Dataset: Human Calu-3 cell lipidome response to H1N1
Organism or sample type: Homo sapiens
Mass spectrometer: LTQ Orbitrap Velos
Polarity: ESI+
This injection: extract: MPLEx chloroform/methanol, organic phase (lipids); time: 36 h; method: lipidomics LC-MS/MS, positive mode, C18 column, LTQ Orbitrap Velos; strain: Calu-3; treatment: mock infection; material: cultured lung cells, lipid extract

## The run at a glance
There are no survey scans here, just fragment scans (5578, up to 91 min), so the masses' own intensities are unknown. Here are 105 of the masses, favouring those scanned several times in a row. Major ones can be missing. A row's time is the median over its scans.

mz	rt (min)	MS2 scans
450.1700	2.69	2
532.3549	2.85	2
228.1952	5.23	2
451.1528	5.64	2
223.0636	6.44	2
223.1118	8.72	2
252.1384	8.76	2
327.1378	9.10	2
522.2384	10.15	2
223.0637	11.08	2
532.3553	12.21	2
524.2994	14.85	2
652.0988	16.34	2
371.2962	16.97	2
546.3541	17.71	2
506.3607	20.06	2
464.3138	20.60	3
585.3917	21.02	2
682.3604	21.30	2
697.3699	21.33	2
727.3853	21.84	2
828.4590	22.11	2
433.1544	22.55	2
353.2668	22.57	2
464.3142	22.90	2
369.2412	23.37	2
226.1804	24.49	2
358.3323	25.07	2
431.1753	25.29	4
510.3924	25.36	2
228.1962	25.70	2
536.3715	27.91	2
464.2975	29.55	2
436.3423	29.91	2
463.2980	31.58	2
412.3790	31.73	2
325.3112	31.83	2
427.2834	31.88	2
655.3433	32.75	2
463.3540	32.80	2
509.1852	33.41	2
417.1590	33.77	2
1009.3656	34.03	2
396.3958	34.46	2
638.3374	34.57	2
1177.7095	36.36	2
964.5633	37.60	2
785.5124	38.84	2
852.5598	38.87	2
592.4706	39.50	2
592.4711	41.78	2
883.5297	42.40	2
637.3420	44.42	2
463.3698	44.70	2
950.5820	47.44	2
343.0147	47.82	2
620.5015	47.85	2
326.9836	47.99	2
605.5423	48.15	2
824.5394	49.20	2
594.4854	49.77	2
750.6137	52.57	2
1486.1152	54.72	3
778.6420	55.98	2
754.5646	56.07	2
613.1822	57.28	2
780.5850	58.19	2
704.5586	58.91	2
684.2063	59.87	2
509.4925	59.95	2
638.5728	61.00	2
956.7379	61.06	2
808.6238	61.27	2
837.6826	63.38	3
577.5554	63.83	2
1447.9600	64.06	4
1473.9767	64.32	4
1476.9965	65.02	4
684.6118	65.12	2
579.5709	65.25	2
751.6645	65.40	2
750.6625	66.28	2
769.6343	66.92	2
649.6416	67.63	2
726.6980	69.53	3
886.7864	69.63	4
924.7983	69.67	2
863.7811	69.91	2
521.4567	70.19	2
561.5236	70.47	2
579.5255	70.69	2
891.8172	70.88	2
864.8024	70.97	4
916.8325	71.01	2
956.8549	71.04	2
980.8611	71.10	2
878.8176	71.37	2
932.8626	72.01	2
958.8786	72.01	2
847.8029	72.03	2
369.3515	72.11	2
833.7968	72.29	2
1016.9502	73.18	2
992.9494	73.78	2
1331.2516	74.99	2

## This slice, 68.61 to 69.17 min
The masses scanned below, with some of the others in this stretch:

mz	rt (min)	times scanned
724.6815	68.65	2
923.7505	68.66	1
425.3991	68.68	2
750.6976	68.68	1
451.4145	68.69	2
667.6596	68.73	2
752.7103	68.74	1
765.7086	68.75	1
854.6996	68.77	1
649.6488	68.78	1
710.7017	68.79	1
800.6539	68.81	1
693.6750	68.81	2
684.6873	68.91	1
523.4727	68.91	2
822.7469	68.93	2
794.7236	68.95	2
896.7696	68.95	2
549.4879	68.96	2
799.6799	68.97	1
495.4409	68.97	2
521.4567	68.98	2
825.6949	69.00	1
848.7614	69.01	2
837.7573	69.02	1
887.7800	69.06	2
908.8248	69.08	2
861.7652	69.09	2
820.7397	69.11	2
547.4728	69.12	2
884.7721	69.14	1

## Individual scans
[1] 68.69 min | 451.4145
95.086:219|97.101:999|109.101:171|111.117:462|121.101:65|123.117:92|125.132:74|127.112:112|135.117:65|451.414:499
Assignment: Ranked ion formulas (unconfirmed): C29H55O3+ 0.86. Assuming C29H55O3+: assigned product ions: 135.117 C10H15+, 127.112 C8H15O+, 125.132 C9H17+, 123.117 C9H15+, 121.101 C9H13+, 111.117 C8H15+, 109.101 C8H13+, 97.101 C7H13+, 95.086 C7H11+. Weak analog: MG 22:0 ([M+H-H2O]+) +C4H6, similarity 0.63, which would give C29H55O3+.

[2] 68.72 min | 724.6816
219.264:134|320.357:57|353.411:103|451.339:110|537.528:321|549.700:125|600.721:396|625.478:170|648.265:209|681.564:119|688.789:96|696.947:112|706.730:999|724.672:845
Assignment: Tentative composition C45H90NO5+. This scan alone may not settle the call. Much of the strong signal is not assigned to this ion.

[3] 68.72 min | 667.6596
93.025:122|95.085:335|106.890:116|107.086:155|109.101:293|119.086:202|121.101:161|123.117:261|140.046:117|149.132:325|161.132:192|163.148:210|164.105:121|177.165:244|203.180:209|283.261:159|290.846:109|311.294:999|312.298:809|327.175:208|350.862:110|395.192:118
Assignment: Small ions: 163.148 C12H19+, 161.132 C12H17+, 123.117 C9H15+, 121.101 C9H13+, 119.086 C9H11+, 109.101 C8H13+, 107.086 C8H11+, 95.085 C7H11+.

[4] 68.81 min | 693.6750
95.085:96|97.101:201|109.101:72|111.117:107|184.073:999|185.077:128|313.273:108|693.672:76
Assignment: Small ions: 111.117 C8H15+, 109.101 C8H13+, 97.101 C7H13+, 95.085 C7H11+.

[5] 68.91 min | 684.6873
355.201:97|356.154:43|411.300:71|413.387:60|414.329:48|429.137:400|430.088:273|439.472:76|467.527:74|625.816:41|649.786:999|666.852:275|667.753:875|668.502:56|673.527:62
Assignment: Likely siloxane background ion. This scan alone may not settle the call.

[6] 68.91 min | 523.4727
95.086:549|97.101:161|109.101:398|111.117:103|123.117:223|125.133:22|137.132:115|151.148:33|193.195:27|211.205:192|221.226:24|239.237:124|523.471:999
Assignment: Tentative composition C33H63O4+.
Peaks: 95.086: C7H11+ | 97.101: C7H13+ | 109.101: C8H13+ | 111.117: C8H15+ | 123.117: C9H15+ | 125.133: C9H17+ | 137.132: C10H17+ | 151.148: C11H19+ | 193.195: C14H25+ | 211.205: C14H27O+ | 221.226: C16H29+ | 239.237: C16H31O+ | 523.471: C33H63O4+ (precursor)

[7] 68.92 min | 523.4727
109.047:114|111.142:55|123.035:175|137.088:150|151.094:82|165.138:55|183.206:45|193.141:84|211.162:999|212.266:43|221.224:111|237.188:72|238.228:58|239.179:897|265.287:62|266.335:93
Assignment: The ion is C33H63O4+. This scan alone may not settle the call.

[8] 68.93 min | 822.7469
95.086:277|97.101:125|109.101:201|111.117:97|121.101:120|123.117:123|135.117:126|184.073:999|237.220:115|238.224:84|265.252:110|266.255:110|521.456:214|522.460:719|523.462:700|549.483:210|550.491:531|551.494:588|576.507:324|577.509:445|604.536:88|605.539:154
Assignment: Small ions: 135.117 C10H15+, 123.117 C9H15+, 121.101 C9H13+, 111.117 C8H15+, 109.101 C8H13+, 97.101 C7H13+, 95.086 C7H11+.

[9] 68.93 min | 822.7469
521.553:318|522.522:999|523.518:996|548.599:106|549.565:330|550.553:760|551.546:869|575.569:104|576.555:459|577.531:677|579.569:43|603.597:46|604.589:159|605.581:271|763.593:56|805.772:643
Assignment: Tentative composition C51H98NO6+. The selected precursor is its M+2 isotope peak.

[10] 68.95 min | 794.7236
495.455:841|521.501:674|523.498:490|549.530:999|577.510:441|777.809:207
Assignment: Tentative composition C49H96NO6+.

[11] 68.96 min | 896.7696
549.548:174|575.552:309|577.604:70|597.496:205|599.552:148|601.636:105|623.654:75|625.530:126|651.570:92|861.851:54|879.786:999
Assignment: Tentative composition C57H102NO6+.

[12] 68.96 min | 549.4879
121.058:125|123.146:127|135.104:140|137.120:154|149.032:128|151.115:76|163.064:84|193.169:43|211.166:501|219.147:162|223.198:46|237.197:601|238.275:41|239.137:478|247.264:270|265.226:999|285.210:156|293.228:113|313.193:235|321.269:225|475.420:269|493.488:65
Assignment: The ion is C35H65O4+. This scan alone may not settle the call.

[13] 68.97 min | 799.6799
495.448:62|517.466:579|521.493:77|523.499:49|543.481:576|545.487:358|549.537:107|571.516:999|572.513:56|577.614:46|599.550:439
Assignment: Tentative composition C49H92NaO6+. This scan alone may not settle the call.

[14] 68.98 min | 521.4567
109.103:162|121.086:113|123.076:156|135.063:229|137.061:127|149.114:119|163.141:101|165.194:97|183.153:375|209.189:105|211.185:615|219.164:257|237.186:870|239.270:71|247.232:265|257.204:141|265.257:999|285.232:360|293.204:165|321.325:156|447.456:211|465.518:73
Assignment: The ion is C33H61O4+. This scan alone may not settle the call.

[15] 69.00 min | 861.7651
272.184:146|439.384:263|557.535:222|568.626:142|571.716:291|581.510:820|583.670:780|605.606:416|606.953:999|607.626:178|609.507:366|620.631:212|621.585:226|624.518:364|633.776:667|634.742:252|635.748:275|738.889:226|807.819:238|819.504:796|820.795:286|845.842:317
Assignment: Tentative composition C53H101N2O6+. This ion alone may not settle the call.

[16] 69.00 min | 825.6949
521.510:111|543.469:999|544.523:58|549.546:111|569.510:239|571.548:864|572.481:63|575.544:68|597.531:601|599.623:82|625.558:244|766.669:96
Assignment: Tentative composition C51H94NaO6+. This scan alone may not settle the call.

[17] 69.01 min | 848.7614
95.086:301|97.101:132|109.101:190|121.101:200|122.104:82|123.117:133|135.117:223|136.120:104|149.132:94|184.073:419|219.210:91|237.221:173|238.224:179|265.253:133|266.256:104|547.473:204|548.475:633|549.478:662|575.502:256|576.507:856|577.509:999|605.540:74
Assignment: Small ions: 149.132 C11H17+, 135.117 C10H15+, 123.117 C9H15+, 121.101 C9H13+, 109.101 C8H13+, 97.101 C7H13+, 95.086 C7H11+.

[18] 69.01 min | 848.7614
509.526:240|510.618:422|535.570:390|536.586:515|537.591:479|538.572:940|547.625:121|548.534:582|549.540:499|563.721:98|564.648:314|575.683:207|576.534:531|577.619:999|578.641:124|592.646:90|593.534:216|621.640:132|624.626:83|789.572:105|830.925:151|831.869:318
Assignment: Tentative composition C53H100NO6+. The selected precursor is its M+2 isotope peak.

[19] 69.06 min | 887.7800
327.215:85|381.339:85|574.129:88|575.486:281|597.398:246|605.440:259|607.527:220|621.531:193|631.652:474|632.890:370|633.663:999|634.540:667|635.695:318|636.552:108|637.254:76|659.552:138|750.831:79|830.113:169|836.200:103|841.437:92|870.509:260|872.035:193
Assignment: Tentative composition C55H103N2O6+. This ion alone may not settle the call.
Peaks: 607.527: C38H71O5+ | 621.531: C38H71NO5+• | 631.652: C42H83N2O+ | 633.663: C42H85N2O+ | 634.540: C39H72NO5+

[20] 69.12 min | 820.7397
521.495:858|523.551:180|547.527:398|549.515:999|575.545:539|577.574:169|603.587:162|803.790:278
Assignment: The ion is C51H98NO6+. This scan alone may not settle the call.

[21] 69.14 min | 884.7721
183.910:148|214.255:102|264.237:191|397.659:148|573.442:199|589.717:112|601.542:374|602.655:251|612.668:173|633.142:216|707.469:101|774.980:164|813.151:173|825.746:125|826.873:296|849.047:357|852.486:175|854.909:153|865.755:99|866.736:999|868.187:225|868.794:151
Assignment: Tentative composition C56H102NO6+.

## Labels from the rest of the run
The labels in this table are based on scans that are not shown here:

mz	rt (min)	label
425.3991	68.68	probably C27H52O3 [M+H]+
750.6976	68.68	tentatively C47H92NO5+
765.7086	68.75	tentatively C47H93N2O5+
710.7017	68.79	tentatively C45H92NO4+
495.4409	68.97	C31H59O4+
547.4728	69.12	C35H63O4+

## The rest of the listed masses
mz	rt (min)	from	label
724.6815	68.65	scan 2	tentatively C45H90NO5+ (the spectrum may be mixed)
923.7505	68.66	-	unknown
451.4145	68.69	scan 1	unknown
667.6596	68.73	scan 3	unknown
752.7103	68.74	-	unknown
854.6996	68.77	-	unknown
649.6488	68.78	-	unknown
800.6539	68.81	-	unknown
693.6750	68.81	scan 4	unknown
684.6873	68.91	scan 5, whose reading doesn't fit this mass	unknown
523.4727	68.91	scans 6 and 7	tentatively C33H63O4+
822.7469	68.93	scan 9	perhaps an isotope peak of C51H98NO6+
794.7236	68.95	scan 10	tentatively C49H96NO6+
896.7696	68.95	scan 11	tentatively C57H102NO6+
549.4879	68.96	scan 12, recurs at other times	probably C35H65O4+ (perhaps background, or a peak's tail)
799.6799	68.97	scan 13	tentatively C49H92NaO6+
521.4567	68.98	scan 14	probably C33H61O4+
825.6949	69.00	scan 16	tentatively C51H94NaO6+
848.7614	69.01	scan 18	perhaps an isotope peak of C53H100NO6+
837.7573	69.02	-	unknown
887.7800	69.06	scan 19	tentatively C55H103N2O6+
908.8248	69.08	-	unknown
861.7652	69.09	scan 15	tentatively C53H101N2O6+
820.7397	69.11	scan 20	probably C51H98NO6+
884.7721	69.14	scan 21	tentatively C56H102NO6+